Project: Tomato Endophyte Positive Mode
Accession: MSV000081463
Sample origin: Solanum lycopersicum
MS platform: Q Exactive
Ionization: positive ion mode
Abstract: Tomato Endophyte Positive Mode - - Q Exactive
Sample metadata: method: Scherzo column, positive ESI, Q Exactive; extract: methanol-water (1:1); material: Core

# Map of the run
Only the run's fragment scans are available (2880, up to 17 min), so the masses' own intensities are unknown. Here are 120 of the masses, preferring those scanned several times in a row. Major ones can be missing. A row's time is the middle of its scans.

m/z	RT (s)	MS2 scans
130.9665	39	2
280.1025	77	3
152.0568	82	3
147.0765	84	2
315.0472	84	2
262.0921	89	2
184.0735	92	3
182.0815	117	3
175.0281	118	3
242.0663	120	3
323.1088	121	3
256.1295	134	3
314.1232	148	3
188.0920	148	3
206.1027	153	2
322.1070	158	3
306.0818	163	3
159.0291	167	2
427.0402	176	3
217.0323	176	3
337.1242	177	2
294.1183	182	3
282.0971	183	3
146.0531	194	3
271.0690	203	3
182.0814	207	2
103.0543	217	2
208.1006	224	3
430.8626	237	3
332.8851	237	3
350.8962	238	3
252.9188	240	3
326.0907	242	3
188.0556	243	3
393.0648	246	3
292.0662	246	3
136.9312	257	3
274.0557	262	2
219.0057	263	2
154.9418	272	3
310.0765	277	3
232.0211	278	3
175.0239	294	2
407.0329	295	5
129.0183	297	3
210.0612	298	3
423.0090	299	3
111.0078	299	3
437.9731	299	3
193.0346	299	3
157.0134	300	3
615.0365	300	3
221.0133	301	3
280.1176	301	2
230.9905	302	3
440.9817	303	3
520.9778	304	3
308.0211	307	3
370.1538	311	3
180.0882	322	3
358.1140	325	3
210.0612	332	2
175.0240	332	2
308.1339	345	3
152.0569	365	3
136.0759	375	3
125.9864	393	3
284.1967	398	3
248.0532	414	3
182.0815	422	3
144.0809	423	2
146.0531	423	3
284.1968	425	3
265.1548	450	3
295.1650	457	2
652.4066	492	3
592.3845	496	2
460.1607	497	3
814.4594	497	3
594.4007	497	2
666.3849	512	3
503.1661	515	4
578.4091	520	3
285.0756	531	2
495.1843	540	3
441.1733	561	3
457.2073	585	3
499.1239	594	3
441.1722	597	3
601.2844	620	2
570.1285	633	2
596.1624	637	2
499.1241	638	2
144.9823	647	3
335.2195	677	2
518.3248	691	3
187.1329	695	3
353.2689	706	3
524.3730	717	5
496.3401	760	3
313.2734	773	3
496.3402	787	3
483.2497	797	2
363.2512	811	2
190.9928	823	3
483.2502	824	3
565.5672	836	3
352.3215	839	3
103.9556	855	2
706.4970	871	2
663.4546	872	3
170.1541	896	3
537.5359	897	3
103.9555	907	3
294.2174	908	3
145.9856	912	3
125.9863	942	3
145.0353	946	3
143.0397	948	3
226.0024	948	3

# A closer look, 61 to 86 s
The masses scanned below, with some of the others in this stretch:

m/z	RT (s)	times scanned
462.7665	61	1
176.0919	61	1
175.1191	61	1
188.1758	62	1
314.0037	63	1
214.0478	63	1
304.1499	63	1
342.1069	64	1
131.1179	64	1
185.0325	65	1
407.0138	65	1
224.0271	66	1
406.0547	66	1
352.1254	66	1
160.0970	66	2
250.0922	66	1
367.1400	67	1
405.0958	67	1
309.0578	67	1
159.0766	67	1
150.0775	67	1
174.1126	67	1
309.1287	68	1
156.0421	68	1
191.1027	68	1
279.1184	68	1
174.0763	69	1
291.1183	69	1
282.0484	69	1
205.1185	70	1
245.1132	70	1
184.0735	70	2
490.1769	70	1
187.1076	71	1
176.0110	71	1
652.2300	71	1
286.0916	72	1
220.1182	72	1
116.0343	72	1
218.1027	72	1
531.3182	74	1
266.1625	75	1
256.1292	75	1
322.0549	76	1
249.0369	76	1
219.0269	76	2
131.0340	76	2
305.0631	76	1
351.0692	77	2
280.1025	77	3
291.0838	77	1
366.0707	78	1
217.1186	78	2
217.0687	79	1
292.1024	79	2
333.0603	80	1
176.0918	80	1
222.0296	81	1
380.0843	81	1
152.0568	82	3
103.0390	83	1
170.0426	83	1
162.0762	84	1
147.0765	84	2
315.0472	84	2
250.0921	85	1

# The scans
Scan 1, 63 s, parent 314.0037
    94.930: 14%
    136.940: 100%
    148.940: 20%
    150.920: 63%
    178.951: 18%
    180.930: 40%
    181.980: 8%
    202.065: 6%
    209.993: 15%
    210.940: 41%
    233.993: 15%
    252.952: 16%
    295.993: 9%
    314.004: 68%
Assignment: Likely inorganic or metal-containing ion. Estimated probability 0.80.

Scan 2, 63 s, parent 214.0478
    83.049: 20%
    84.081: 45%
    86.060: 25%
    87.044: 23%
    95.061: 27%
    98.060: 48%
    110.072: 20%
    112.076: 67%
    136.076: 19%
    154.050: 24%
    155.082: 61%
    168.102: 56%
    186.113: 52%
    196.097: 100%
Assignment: The ion is C7H13KNO4+. Another ion of the same compound would help confirm this.

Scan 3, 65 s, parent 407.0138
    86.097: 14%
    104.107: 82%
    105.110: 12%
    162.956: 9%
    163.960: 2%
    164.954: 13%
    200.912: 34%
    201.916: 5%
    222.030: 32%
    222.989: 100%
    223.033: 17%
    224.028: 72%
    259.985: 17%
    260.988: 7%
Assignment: Low-mass fragments fit 104.107 C5H14NO+, 86.097 C5H12N+. Possible markers: 104.107 (choline).

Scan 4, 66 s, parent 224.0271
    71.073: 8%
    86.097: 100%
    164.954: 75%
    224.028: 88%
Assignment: Mass differences fit C3H9N to 164.954.

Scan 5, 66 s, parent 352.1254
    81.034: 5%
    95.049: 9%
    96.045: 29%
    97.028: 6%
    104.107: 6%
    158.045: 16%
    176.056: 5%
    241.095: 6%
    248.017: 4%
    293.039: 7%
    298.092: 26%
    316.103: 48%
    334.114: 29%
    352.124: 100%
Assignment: Ion C13H22NO10+, likely [M+H]+ of C13H21NO10; structure open. Estimated probability 0.80.
Assigned peaks:
  81.034 = C5H5O+
  95.049 = C6H7O+
  96.045 = C5H6NO+
  97.028 = C5H5O2+
  104.107 = C5H14NO+
  158.045 = C6H8NO4+ (C7H14O6 lost)
  176.056 = C6H10NO5+ (C7H12O5 lost)
  241.095 = C11H15NO5+•
  298.092 = C13H16NO7+ (3 H2O lost)
  316.103 = C13H18NO8+ (2 H2O lost)
  334.114 = C13H20NO9+ (H2O lost)
  352.124 = C13H22NO10+ (precursor)

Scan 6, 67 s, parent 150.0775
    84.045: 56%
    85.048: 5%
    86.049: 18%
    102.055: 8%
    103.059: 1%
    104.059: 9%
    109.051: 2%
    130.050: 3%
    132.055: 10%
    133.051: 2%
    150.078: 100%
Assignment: Ion C6H8N5+, likely [M+H]+ of C6H7N5; structure open.

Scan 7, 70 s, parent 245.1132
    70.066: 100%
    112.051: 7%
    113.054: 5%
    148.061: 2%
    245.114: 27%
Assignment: [M+H]+ of C10H16N2O5; a weak lead is Prolylglutamic acid, O=C(O)CCC(NC(=O)C1CCCN1)C(=O)O or something close to it. Estimated probability 0.51. Class: Carboxylic acids and derivatives.
Assigned peaks:
  70.066 = C4H8N+ (C6H9NO5 lost)
  245.114 = C10H17N2O5+ (precursor)

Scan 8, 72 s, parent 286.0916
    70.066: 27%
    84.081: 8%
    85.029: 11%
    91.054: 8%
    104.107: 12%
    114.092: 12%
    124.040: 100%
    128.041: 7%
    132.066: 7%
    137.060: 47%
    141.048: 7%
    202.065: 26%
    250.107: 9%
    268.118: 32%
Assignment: The ion is C12H16NO7+. Estimated probability 0.92.
Assigned peaks:
  70.066 = C4H8N+
  84.081 = C5H10N+
  85.029 = C4H5O2+
  91.054 = C7H7+ (C5H9NO7 lost)
  114.092 = C6H12NO+ (C6H4O6 lost)
  124.040 = C6H6NO2+ (C6H10O5 lost)
  132.066 = C5H10NO3+ (C7H6O4 lost)
  137.060 = C8H9O2+ (C4H7NO5 lost)

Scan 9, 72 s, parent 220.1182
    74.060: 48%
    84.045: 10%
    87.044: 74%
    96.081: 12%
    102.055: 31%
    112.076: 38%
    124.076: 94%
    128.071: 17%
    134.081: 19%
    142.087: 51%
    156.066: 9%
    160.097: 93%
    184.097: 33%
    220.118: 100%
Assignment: Ion C9H18NO5+, likely [M+H]+ of C9H17NO5; structure open. Estimated probability 0.94.
Assigned peaks:
  74.060 = C3H8NO+ (C6H10O4 lost)
  84.045 = C4H6NO+ (C5H12O4 lost)
  87.044 = C4H7O2+ (C5H11NO3 lost)
  96.081 = C6H10N+ (C3H8O5 lost)
  102.055 = C4H8NO2+ (C5H10O3 lost)
  112.076 = C6H10NO+ (C3H8O4 lost)
  124.076 = C7H10NO+
  128.071 = C6H10NO2+ (C3H8O3 lost)
  134.081 = C5H12NO3+ (C4H6O2 lost)
  142.087 = C7H12NO2+ (C2H6O3 lost)
  156.066 = C7H10NO3+
  160.097 = C7H14NO3+ (C2H4O2 lost)
  184.097 = C9H14NO3+ (2 H2O lost)
  220.118 = C9H18NO5+ (precursor)

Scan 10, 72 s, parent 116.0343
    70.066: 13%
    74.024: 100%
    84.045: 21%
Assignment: The ion is C4H6NO3+. Estimated probability 1.00.
Ranked candidates for C4H5NO3 [M+H]+:
  3-aminooxolane-2,5-dione, NC1CC(=O)OC1=O: 22%
  4-oxoazetidine-2-carboxylic acid, O=C1CC(C(=O)O)N1: 5%
  other: 73%
Assigned peaks:
  74.024 = C2H4NO2+ (C2H2O lost)

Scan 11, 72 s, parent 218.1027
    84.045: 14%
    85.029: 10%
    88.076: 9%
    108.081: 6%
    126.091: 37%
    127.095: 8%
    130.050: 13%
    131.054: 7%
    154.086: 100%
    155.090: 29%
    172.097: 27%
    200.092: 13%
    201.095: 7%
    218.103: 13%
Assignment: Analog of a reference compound (CCCNC(CCC(=O)O)C(=O)O); mass difference +27.9949, +CO. That gives C9H15NO5 ([M+H]+). Treat the relationship as a lead only.
Assigned peaks:
  84.045 = C4H6NO+ (C5H10O4 lost)
  85.029 = C4H5O2+ (C5H11NO3 lost)
  88.076 = C4H10NO+ (C5H6O4 lost)
  126.091 = C7H12NO+ (C2H4O4 lost)
  130.050 = C5H8NO3+ (C4H8O2 lost)
  154.086 = C8H12NO2+ (CH2O2 + H2O lost)
  172.097 = C8H14NO3+ (CH2O2 lost)
  200.092 = C9H14NO4+ (H2O lost)
  218.103 = C9H16NO5+ (precursor)

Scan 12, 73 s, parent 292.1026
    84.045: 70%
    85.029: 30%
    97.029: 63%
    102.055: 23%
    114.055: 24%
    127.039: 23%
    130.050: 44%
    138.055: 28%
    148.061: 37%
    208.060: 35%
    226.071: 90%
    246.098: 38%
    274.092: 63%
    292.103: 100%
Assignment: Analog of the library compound (O=CC(NC(CCC(=O)O)C(=O)O)C(O)C(O)C(O)CO); mass difference -18.0106, -H2O. That gives C11H18NO8+. The scaffold is a hypothesis.
Assigned peaks:
  84.045 = C4H6NO+
  85.029 = C4H5O2+
  97.029 = C5H5O2+ (C6H13NO6 lost)
  102.055 = C4H8NO2+ (C7H10O6 lost)
  114.055 = C5H8NO2+ (C6H10O6 lost)
  127.039 = C6H7O3+ (C5H11NO5 lost)
  130.050 = C5H8NO3+ (C6H10O5 lost)
  138.055 = C7H8NO2+ (C4H10O6 lost)
  148.061 = C5H10NO4+ (C6H8O4 lost)
  208.060 = C10H10NO4+
  226.071 = C10H12NO5+
  246.098 = C10H16NO6+ (CH2O2 lost)
  274.092 = C11H16NO7+ (H2O lost)
  292.103 = C11H18NO8+ (precursor)

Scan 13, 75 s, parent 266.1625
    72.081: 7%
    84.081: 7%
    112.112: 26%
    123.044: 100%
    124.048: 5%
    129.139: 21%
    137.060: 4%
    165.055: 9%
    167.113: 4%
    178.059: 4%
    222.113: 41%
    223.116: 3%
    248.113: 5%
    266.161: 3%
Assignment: Low-mass fragments fit 129.139 C7H17N2+, 112.112 C7H14N+, 84.081 C5H10N+, 72.081 C4H10N+.

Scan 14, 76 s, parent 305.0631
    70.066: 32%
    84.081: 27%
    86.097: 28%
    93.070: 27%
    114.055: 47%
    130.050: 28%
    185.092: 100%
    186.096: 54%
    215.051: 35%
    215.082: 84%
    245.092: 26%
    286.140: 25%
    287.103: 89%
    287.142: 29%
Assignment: Low-mass fragments fit 130.050 C5H8NO3+, 114.055 C5H8NO2+, 93.070 C7H9+, 86.097 C5H12N+, 84.081 C5H10N+, 70.066 C4H8N+. Possible markers: 86.097 (leucine or isoleucine immonium), 84.081 (lysine or pipecolate immonium), 70.066 (proline immonium).

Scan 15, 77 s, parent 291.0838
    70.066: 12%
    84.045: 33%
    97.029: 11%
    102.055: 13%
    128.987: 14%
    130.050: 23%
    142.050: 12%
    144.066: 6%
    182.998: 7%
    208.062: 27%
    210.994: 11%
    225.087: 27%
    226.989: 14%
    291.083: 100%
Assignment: Low-mass fragments fit 144.066 C6H10NO3+, 142.050 C6H8NO3+, 130.050 C5H8NO3+, 102.055 C4H8NO2+, 97.029 C5H5O2+, 84.045 C4H6NO+, 70.066 C4H8N+. Possible markers: 84.045 (glutamate or glutamine fragment), 70.066 (proline immonium).

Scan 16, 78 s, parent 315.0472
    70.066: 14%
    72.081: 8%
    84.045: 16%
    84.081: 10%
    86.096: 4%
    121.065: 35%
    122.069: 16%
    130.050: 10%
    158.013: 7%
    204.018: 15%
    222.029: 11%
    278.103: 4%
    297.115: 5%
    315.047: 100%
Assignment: Low-mass fragments fit 130.050 C5H8NO3+, 121.065 C8H9O+, 86.096 C5H12N+, 84.081 C5H10N+, 84.045 C4H6NO+, 72.081 C4H10N+, 70.066 C4H8N+. Possible markers: 84.081 (lysine or pipecolate immonium), 84.045 (glutamate or glutamine fragment), 70.066 (proline immonium).

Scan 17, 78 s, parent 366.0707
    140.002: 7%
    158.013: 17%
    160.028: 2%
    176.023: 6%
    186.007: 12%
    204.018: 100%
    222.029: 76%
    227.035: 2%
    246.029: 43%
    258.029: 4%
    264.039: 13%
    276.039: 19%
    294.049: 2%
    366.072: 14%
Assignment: Likely metal adduct ion. Estimated probability 0.74.

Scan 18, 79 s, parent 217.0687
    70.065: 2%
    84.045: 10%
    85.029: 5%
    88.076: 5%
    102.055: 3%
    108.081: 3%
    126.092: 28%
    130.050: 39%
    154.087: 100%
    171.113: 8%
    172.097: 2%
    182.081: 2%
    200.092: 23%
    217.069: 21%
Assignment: The ion is C7H14NaO6+. This scan alone may not settle the call. Much of the strong signal is not assigned to this ion.

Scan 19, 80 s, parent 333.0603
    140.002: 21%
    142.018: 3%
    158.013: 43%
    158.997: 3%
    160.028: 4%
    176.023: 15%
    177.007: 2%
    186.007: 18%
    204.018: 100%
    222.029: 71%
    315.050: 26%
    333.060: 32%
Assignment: Likely metal adduct ion. Estimated probability 0.72.

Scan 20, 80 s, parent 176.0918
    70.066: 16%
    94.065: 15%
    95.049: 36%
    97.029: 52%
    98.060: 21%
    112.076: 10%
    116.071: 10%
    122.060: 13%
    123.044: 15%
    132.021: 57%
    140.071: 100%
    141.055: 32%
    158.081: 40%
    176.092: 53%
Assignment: Ion C7H14NO4+, likely [M+H]+ of C7H13NO4; structure open. Estimated probability 0.70.
Ranked candidates for C7H13NO4 [M+H]+:
  Calistegin B2, OC1C2CCC(O)(N2)C(O)C1O: 7%
  3,5-dihydroxy-7-iminoheptanoic acid, N=CCC(O)CC(O)CC(=O)O: 6%
  other: 87%
Assigned peaks:
  70.066 = C4H8N+ (C3H6O4 lost)
  94.065 = C6H8N+
  95.049 = C6H7O+
  97.029 = C5H5O2+
  98.060 = C5H8NO+ (C2H6O3 lost)
  112.076 = C6H10NO+ (CH2O2 + H2O lost)
  116.071 = C5H10NO2+ (C2H4O2 lost)
  122.060 = C7H8NO+ (3 H2O lost)
  123.044 = C7H7O2+ (2 H2O + NH3 lost)
  140.071 = C7H10NO2+ (2 H2O lost)
  141.055 = C7H9O3+ (H2O + NH3 lost)
  158.081 = C7H12NO3+ (H2O lost)
  176.092 = C7H14NO4+ (precursor)

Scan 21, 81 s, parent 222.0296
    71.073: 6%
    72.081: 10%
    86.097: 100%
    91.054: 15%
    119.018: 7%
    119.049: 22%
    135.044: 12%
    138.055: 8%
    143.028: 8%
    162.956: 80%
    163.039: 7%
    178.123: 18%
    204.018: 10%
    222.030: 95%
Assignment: Likely Phosphocholine, C[N+](C)(C)CCOP(=O)([O-])O (C5H14NO4P, [M+K]+). Estimated probability 0.87.
Ranked candidates for C5H14NO4P [M+K]+:
  Phosphocholine, C[N+](C)(C)CCOP(=O)([O-])O: 87%
  other: 13%
Assigned peaks:
  72.081 = C4H10N+ (CH4KO4P lost)
  86.097 = C5H12N+ (H2KO4P lost)
  162.956 = C2H5KO4P+ (C3H9N lost)
  204.018 = C5H12KNO3P+ (H2O lost)
  222.030 = C5H14KNO4P+ (precursor)

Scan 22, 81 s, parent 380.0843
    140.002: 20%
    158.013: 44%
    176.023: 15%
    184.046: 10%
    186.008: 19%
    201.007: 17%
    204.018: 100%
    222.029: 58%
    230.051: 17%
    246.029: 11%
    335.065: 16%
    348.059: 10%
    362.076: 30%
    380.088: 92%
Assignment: Unassigned.

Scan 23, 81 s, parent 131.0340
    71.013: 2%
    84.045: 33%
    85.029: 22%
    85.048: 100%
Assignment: Ion C5H7O4+, likely [M+H]+ of C5H6O4; structure open. Much of the strong signal is not assigned to this ion.

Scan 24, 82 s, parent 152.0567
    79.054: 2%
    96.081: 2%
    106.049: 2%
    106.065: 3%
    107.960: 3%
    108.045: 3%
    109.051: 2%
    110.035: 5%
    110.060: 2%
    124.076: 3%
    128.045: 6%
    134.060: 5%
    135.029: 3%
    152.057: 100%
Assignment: The ion is C5H6N5O+.

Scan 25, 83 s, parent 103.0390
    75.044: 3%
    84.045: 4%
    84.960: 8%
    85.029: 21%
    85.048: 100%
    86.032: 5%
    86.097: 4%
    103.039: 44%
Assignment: Ion C4H7O3+, likely [M+H]+ of C4H6O3; structure open. Much of the strong signal is not assigned to this ion.

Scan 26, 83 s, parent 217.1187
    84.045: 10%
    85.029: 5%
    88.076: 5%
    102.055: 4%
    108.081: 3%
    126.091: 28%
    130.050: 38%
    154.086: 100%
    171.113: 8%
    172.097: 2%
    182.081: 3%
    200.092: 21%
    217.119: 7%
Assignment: Ion C9H17N2O4+, likely [M+H]+ of C9H16N2O4; structure open. Estimated probability 0.99.
Ranked candidates for C9H16N2O4 [M+H]+:
  CC(=O)C(C)NC(CCC(N)=O)C(=O)O (in silico): 15%
  5-amino-2-morpholin-4-yl-5-oxopentanoic acid, NC(=O)CCC(C(=O)O)N1CCOCC1: 13%
  other: 72%
Assigned peaks:
  84.045 = C4H6NO+ (C5H11NO3 lost)
  85.029 = C4H5O2+ (C5H12N2O2 lost)
  88.076 = C4H10NO+ (C5H7NO3 lost)
  102.055 = C4H8NO2+ (C5H9NO2 lost)
  126.091 = C7H12NO+ (C2H5NO3 lost)
  130.050 = C5H8NO3+ (C4H9NO lost)
  154.086 = C8H12NO2+ (CH5NO2 lost)
  171.113 = C8H15N2O2+ (CH2O2 lost)
  200.092 = C9H14NO4+ (NH3 lost)
  217.119 = C9H17N2O4+ (precursor)

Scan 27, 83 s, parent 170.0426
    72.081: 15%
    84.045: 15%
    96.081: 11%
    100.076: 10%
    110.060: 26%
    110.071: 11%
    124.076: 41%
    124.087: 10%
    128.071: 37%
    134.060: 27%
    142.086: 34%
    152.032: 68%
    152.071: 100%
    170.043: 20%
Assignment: The ion is C5H9NNaO4+.

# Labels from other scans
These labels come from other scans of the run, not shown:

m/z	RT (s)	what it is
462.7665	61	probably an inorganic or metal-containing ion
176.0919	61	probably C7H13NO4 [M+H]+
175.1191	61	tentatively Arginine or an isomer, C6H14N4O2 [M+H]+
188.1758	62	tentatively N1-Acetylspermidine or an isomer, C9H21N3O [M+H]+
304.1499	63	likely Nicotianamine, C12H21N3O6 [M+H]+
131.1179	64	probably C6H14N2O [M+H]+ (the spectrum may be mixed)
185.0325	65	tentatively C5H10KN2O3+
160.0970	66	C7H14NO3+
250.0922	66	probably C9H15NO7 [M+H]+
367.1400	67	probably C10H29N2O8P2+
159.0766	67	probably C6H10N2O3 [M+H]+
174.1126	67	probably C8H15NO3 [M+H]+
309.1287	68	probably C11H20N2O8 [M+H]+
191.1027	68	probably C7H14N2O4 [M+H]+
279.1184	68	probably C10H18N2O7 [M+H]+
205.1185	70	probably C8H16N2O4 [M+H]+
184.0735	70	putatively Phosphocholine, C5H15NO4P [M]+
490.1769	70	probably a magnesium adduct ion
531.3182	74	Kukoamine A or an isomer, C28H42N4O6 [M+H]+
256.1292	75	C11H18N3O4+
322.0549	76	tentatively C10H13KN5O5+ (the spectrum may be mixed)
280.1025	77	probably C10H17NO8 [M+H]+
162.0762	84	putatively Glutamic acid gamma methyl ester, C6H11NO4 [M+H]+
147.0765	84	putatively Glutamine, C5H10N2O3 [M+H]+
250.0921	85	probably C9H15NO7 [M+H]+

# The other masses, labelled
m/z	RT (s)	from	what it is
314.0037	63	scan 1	probably an inorganic or metal-containing ion
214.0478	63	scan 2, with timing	probably [M+K]+ of the molecule that gives 176.0919 (C7H13NO4)
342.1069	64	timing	probably [M+K]+ of the molecule that gives 304.1499 (likely Nicotianamine)
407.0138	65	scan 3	unassigned
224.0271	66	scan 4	unassigned
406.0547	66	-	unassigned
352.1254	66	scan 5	probably C13H21NO10 [M+H]+
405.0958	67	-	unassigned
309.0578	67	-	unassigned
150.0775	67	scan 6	probably C6H7N5 [M+H]+
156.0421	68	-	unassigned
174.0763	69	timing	probably [M+H-NH3]+ of the molecule that gives 191.1027 (C7H14N2O4)
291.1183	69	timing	probably [M+H-H2O]+ of the molecule that gives 309.1287 (C11H20N2O8)
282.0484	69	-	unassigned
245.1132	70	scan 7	tentatively Prolylglutamic acid or an isomer, C10H16N2O5 [M+H]+
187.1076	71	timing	probably [M+H-H2O]+ of the molecule that gives 205.1185 (C8H16N2O4)
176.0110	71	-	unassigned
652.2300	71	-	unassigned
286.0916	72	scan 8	C12H16NO7+
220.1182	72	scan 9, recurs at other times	probably C9H17NO5 [M+H]+ (perhaps background, or a peak's tail)
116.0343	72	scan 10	C4H6NO3+
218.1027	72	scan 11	probably C9H15NO5 [M+H]+
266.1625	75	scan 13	unassigned
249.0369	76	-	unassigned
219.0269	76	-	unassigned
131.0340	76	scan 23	probably C5H6O4 [M+H]+ (the spectrum may be mixed)
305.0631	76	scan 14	unassigned
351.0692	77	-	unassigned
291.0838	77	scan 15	unassigned
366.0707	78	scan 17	probably a metal adduct ion
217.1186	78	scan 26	probably C9H16N2O4 [M+H]+
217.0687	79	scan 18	probably C7H14NaO6+ (the spectrum may be mixed)
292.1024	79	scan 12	C11H18NO8+
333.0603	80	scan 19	probably a metal adduct ion
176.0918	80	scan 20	probably C7H13NO4 [M+H]+
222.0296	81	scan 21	likely Phosphocholine, C5H14NO4P [M+K]+
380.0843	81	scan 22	unassigned
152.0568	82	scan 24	probably C5H6N5O+
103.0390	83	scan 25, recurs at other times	probably C4H6O3 [M+H]+ (the spectrum may be mixed) (perhaps background, or a peak's tail)
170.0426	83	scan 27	probably C5H9NNaO4+
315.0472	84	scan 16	unassigned

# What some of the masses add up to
- At 61 s, 2 masses probably come from one molecule, C7H13NO4: 176.0919 [M+H]+ and 214.0478 [M+K]+.
- At 63 s, 2 masses probably come from one molecule, likely Nicotianamine (C12H21N3O6): 304.1499 [M+H]+ and 342.1069 [M+K]+.
- At 68 s, 2 masses probably come from one molecule, C11H20N2O8: 309.1287 [M+H]+ and 291.1183 [M+H-H2O]+.
- At 68 s, 2 masses probably come from one molecule, C7H14N2O4: 191.1027 [M+H]+ and 174.0763 [M+H-NH3]+.
- At 70 s, 2 masses probably come from one molecule, C8H16N2O4: 205.1185 [M+H]+ and 187.1076 [M+H-H2O]+.